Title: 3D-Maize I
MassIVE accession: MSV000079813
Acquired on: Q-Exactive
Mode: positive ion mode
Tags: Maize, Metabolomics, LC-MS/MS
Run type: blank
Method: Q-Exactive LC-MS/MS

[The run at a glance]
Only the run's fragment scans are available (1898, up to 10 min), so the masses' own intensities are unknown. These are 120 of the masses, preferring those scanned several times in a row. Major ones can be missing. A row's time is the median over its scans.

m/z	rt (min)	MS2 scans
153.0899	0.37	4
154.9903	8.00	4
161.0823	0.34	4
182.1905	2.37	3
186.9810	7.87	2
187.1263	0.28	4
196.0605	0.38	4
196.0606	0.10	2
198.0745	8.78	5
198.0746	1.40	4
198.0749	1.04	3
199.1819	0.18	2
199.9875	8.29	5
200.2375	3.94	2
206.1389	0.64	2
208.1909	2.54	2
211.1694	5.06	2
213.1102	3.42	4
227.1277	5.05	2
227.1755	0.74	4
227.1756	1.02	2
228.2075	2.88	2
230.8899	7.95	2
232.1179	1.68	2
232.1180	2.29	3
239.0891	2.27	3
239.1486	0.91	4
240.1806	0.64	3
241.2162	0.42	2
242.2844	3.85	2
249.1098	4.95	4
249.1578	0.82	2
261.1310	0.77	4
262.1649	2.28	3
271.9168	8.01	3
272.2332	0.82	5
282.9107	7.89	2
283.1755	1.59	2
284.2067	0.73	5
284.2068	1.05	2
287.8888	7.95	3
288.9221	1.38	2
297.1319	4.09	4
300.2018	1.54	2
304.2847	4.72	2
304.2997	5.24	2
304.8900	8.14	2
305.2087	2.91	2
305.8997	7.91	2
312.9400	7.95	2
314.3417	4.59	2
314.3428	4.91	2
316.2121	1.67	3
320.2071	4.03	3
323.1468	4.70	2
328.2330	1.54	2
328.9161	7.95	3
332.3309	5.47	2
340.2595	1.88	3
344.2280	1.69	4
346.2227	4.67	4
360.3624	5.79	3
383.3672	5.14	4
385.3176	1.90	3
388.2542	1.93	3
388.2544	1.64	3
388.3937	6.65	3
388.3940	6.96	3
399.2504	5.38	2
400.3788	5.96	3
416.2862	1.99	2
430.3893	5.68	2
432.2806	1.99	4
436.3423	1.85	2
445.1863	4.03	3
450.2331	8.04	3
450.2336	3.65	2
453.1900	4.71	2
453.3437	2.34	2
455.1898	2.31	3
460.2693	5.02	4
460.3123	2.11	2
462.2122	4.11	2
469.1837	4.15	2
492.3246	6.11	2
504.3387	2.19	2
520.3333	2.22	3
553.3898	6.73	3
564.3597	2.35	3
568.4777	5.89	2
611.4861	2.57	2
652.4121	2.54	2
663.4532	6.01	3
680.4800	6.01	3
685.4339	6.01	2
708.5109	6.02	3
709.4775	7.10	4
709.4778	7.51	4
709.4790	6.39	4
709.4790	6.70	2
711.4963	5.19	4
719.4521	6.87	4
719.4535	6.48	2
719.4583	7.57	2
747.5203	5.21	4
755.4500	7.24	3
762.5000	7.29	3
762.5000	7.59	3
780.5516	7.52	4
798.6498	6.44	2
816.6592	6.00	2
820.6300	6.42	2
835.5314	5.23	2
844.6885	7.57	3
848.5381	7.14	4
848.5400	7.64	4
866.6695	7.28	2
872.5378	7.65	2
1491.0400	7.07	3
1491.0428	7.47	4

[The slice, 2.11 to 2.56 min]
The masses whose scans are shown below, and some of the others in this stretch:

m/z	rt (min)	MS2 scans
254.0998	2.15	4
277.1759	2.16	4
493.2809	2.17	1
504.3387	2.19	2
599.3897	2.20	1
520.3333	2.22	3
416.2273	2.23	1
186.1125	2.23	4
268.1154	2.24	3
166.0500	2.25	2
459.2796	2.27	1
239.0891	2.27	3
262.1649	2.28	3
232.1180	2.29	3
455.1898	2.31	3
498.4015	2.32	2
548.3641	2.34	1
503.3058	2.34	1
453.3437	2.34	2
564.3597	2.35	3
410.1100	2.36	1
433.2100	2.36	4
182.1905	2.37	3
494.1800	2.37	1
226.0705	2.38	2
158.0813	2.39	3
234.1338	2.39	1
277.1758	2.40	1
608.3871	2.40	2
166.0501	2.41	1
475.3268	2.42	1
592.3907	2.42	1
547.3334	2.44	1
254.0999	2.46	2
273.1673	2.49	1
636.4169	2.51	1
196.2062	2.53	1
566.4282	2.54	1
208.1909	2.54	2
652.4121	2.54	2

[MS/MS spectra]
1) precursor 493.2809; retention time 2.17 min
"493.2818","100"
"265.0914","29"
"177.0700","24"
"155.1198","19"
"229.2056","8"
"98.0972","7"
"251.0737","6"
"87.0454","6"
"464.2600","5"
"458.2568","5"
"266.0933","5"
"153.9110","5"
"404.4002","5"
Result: Tentatively O=C1C2c3cc(ccc3OC2c2ccc(O)cc2)C2CC(O)=NCCCN1CCCCNCCCN2 or a related isomer (C28H36N4O4, [M+H]+). A better scan would help confirm this.
Possible structures for C28H36N4O4 [M+H]+ (probability):
- O=C1C2c3cc(ccc3OC2c2ccc(O)cc2)C2CC(O)=NCCCN1CCCCNCCCN2, p=0.31
- O=C1CC2NCCCNCCCCN(CCCN1)C(=O)C=Cc1ccc(O)c(c1)Oc1ccc2cc1, p=0.11
- O=C1CC2NCCCNCCCCN(CCCN1)C(=O)C1c3c(cccc32)OC1c1ccc(O)cc1, p=0.10
- O=C1CC2NCCCCNCCCN(CCCN1)C(=O)C1c3cc2ccc3OC1c1ccc(O)cc1, p=0.05
- something else, p=0.43

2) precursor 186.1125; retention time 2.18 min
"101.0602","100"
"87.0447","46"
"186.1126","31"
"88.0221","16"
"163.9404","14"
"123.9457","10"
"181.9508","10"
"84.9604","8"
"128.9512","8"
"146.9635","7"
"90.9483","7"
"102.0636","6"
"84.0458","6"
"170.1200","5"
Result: Ion formula probably C9H16NO3+.

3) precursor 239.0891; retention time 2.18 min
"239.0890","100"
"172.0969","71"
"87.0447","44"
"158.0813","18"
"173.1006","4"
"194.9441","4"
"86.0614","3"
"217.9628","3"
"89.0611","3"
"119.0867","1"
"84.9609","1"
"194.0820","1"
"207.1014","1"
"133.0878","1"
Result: Ion formula C10H16NaO5+; adduct and structure open. This ion alone may not settle the call.

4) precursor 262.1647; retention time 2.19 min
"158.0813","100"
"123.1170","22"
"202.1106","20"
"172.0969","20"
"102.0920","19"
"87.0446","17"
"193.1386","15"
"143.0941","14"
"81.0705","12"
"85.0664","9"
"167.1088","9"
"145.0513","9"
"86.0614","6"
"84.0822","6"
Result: Ion formula probably C12H24NO5+.

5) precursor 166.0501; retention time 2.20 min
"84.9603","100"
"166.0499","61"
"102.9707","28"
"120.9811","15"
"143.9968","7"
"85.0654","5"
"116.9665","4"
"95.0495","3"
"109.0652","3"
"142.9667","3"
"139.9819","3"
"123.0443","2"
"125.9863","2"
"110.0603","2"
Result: Likely calcium adduct ion: CaC2H12N3O3+.

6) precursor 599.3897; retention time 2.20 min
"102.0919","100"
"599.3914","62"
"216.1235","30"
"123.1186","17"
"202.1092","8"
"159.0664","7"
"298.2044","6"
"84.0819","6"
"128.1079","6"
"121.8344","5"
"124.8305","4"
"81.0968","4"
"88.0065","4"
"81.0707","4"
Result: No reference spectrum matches. No formula scored well. Small ions: 128.1079 C7H14NO+, 84.0819 C5H10N+.

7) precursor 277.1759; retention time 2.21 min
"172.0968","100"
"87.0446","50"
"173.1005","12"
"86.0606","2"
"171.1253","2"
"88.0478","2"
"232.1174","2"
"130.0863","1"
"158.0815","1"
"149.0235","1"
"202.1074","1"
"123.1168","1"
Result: Ion formula probably C12H25N2O5+.

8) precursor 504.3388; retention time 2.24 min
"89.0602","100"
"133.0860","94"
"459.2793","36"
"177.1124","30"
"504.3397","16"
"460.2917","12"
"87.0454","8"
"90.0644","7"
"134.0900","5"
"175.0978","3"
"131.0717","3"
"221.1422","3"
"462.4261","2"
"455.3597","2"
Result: [M+NH4]+ of C22H46O11; best candidate, uncertain: CCOCCOCCOCCOCCOCCOCCOCCOCCOCCOCCO. Likely class: Organooxygen compounds.
Possible structures for C22H46O11 [M+NH4]+ (probability):
- CCOCCOCCOCCOCCOCCOCCOCCOCCOCCOCCO, p=0.63
- OCCOCCOCCOCCOCCCCOCCOCCOCCOCCOCCO, p=0.03
- something else, p=0.34

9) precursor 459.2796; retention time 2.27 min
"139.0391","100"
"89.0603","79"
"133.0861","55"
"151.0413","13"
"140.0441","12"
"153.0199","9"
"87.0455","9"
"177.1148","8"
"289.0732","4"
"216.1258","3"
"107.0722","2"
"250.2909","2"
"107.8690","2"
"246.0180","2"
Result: [M+H]+ of C20H42O11; best candidate, uncertain: decaethylene glycol, OCCOCCOCCOCCOCCOCCOCCOCCOCCOCCO.
Possible structures for C20H42O11 [M+H]+ (probability):
- decaethylene glycol, OCCOCCOCCOCCOCCOCCOCCOCCOCCOCCO, p=0.59
- something else, p=0.41

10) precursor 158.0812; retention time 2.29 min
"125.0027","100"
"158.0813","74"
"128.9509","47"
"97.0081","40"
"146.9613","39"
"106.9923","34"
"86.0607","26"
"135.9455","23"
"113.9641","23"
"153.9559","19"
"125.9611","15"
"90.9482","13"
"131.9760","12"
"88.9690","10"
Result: Ion formula C7H12NO3+; adduct and structure open. This ion alone may not settle the call. Some main peaks are unassigned, so the spectrum may be mixed.

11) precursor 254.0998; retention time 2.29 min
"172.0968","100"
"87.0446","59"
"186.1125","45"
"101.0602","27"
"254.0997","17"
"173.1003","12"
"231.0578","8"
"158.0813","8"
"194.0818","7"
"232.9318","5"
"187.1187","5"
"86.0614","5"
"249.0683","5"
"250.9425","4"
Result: [M+Na]+ of C10H17NO5; best candidate, uncertain: 2-[acetyl(2-acetyloxyethyl)amino]ethyl acetate, CC(=O)OCCN(CCOC(C)=O)C(C)=O.
Possible structures for C10H17NO5 [M+Na]+ (probability):
- 2-[acetyl(2-acetyloxyethyl)amino]ethyl acetate, CC(=O)OCCN(CCOC(C)=O)C(C)=O, p=0.63
- something else, p=0.37

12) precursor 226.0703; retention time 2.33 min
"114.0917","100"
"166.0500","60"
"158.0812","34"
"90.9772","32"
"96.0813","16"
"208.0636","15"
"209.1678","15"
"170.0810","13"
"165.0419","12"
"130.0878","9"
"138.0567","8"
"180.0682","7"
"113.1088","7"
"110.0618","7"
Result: Ion formula probably C10H12NO5+.

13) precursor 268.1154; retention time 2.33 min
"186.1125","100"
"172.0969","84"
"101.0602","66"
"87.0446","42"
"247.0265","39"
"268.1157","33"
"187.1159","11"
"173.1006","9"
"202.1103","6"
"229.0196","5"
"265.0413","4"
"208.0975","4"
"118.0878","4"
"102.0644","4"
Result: C11H19NNaO5+; most likely C11H19NO5 as [M+Na]+. No structure assigned. Likely class: Carboxylic acids and derivatives. This ion alone may not settle the call.

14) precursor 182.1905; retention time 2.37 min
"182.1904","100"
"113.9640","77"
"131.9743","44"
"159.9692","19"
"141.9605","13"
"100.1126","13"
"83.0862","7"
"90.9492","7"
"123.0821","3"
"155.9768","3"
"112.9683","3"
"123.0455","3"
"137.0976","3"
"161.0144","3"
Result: Ion formula C12H24N+; adduct and structure open. Some main peaks are unassigned, so the spectrum may be mixed.

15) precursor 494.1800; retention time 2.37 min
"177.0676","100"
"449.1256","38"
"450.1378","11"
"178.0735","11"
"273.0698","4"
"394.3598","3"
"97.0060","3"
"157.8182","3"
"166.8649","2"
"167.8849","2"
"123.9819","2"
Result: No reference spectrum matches. Candidate ion formulas, none certain: C19H32N3O10S+ 0.08. Losses from the precursor: C2H7N to 449.1256.

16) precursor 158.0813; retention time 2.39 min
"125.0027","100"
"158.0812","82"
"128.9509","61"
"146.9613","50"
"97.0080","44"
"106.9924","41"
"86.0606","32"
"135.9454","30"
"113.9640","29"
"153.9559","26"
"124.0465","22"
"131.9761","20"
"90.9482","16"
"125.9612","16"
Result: Ion formula probably C7H12NO3+. This ion alone may not settle the call. Some main peaks are unassigned, so the spectrum may be mixed.

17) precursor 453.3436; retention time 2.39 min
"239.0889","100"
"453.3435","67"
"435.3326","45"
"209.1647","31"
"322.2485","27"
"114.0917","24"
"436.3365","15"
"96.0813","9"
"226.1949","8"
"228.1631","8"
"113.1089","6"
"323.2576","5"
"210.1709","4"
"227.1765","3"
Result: Ion formula C24H45N4O4+; adduct and structure open. A better scan would help confirm this.

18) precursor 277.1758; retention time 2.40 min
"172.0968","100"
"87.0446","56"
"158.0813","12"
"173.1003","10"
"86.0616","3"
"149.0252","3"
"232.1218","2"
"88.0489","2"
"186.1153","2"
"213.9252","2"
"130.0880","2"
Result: Ion formula probably C12H25N2O5+.

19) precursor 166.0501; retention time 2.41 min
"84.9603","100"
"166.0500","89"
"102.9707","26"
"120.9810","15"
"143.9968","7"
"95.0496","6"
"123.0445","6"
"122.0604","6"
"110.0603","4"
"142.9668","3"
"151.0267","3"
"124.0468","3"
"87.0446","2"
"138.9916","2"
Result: Ion formula C8H8NO3+; adduct and structure open. Possibly formed in the source. Some main peaks are unassigned, so the spectrum may be mixed.

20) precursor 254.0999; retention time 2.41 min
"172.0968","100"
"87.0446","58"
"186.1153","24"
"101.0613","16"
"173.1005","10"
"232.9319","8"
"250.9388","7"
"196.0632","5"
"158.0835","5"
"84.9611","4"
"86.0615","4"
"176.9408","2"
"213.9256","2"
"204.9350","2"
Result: C10H17NNaO5+; most likely C10H17NO5 as [M+Na]+. No structure assigned. This ion alone may not settle the call.

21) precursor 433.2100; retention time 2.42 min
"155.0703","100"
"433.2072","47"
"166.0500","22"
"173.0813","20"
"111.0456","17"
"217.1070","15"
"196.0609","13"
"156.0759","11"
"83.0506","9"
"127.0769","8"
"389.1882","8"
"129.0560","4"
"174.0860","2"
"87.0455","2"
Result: [M+H]+ of C20H32O10; best candidate, uncertain: 1,4,7,14,17,20-hexaoxacyclohexacosane-8,13,21,26-tetrone, O=C1CCCCC(=O)OCCOCCOC(=O)CCCCC(=O)OCCOCCO1.
Possible structures for C20H32O10 [M+H]+ (probability):
- 1,4,7,14,17,20-hexaoxacyclohexacosane-8,13,21,26-tetrone, O=C1CCCCC(=O)OCCOCCOC(=O)CCCCC(=O)OCCOCCO1, p=0.64
- something else, p=0.36

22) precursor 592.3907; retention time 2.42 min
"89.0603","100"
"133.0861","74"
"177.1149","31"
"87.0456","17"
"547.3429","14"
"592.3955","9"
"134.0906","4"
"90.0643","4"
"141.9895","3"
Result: Ion formula probably C26H58NO13+.

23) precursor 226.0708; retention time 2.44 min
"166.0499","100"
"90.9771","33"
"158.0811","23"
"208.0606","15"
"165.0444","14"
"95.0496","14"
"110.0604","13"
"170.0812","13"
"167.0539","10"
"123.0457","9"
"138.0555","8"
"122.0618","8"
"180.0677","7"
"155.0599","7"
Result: Tentatively HDMBOA, COc1ccc2c(c1)OC(O)C(=O)N2OC or a related isomer (C10H11NO5, [M+H]+).
Possible structures for C10H11NO5 [M+H]+ (probability):
- HDMBOA, COc1ccc2c(c1)OC(O)C(=O)N2OC, p=0.27
- something else, p=0.73

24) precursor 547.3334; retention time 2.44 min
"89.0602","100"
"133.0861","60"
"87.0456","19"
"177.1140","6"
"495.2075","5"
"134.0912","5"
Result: Likely dodecaethylene glycol, OCCOCCOCCOCCOCCOCCOCCOCCOCCOCCOCCOCCO (C24H50O13, [M+H]+). Likely class: Organooxygen compounds.
Possible structures for C24H50O13 [M+H]+ (probability):
- dodecaethylene glycol, OCCOCCOCCOCCOCCOCCOCCOCCOCCOCCOCCOCCO, p=0.84
- something else, p=0.16

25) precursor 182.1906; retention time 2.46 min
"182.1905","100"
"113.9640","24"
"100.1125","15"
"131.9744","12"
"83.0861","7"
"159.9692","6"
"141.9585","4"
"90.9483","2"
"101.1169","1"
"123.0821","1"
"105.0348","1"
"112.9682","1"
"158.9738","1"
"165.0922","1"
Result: Ion formula C12H24N+; adduct and structure open.

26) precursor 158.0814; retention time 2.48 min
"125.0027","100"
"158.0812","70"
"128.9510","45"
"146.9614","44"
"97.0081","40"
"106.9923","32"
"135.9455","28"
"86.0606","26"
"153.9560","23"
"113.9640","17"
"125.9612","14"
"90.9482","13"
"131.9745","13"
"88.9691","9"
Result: Ion formula C7H12NO3+; adduct and structure open. This ion alone may not settle the call. Some main peaks are unassigned, so the spectrum may be mixed.

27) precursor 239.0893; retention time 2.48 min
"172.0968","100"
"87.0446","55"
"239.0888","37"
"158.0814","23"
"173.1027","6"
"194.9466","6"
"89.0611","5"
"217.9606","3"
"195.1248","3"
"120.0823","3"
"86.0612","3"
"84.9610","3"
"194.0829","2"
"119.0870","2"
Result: Ion formula probably C10H16NaO5+. This ion alone may not settle the call. Some main peaks are unassigned, so the spectrum may be mixed.

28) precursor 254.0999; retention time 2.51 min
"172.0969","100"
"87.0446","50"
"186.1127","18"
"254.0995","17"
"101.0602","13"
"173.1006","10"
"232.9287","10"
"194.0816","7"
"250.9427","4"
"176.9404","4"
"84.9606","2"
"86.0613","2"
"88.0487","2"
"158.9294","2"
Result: [M+Na]+ of C10H17NO5; best candidate, uncertain: 2-[acetyl(2-acetyloxyethyl)amino]ethyl acetate, CC(=O)OCCN(CCOC(C)=O)C(C)=O. Likely class: Carboxylic acids and derivatives.
Possible structures for C10H17NO5 [M+Na]+ (probability):
- 2-[acetyl(2-acetyloxyethyl)amino]ethyl acetate, CC(=O)OCCN(CCOC(C)=O)C(C)=O, p=0.64
- something else, p=0.36

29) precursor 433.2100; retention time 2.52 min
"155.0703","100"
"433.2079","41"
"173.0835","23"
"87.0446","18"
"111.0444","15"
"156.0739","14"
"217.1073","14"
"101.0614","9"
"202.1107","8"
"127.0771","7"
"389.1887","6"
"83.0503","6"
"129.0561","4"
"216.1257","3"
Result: [2M+H]+ of C10H16O5; best candidate, uncertain: Lactone G (AA-DEG), O=C1CCCCC(=O)OCCOCCO1. This ion alone may not settle the call.

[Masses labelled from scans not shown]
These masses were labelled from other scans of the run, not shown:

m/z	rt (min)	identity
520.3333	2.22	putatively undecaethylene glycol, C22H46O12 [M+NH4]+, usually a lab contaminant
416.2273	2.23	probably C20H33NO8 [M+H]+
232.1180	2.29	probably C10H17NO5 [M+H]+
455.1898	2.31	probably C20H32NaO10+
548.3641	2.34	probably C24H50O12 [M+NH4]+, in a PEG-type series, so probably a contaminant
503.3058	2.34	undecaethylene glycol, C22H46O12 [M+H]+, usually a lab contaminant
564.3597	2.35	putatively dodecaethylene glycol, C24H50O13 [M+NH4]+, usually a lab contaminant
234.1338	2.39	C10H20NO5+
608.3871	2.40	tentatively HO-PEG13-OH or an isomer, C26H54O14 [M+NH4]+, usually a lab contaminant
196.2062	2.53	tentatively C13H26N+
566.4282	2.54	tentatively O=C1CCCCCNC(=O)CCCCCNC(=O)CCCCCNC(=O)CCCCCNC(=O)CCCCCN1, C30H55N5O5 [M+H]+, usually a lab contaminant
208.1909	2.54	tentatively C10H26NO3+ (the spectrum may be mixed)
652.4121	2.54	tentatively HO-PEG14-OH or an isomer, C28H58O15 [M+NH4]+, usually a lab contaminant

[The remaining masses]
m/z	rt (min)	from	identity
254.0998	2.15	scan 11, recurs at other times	tentatively 2-[acetyl(2-acetyloxyethyl)amino]ethyl acetate, C10H17NO5 [M+Na]+, usually a lab contaminant (perhaps background, or a peak's tail)
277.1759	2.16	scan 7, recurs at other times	tentatively C12H25N2O5+ (perhaps background, or a peak's tail)
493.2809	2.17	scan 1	tentatively O=C1C2c3cc(ccc3OC2c2ccc(O)cc2)C2CC(O)=NCCCN1CCCCNCCCN2 or an isomer, C28H36N4O4 [M+H]+
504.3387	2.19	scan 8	tentatively CCOCCOCCOCCOCCOCCOCCOCCOCCOCCOCCO, C22H46O11 [M+NH4]+, usually a lab contaminant
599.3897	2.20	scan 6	unlabelled
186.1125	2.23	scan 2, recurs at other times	tentatively C9H16NO3+ (perhaps background, or a peak's tail)
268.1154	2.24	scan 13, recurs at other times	probably C11H19NO5 [M+Na]+ (perhaps background, or a peak's tail)
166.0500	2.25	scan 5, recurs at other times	probably a calcium adduct ion (perhaps background, or a peak's tail)
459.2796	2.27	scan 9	tentatively decaethylene glycol, C20H42O11 [M+H]+, usually a lab contaminant
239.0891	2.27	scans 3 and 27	probably C10H16NaO5+
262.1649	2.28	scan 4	tentatively C12H24NO5+
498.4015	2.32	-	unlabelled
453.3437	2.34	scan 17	probably C24H45N4O4+
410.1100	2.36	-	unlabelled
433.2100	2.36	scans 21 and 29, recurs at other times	tentatively 1,4,7,14,17,20-hexaoxacyclohexacosane-8,13,21,26-tetrone, C20H32O10 [M+H]+, usually a lab contaminant (perhaps background, or a peak's tail)
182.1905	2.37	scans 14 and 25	probably C12H24N+ (the spectrum may be mixed)
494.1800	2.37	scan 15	unlabelled
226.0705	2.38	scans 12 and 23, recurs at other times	tentatively HDMBOA or an isomer, C10H11NO5 [M+H]+ (perhaps background, or a peak's tail)
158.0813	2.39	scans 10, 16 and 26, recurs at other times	probably C7H12NO3+ (the spectrum may be mixed) (perhaps background, or a peak's tail)
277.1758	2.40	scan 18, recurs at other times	tentatively C12H25N2O5+ (perhaps background, or a peak's tail)
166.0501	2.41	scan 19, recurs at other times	probably C8H8NO3+ (the spectrum may be mixed) (perhaps background, or a peak's tail)
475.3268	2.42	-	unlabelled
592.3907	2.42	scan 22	tentatively C26H58NO13+, in a PEG-type series, so probably a contaminant
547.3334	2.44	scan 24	likely dodecaethylene glycol, C24H50O13 [M+H]+, usually a lab contaminant
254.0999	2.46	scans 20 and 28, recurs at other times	tentatively 2-[acetyl(2-acetyloxyethyl)amino]ethyl acetate, C10H17NO5 [M+Na]+, usually a lab contaminant (perhaps background, or a peak's tail)
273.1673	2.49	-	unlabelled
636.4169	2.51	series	probably a PEG-type polymer or detergent, one of a series 44.026 Da apart in neutral mass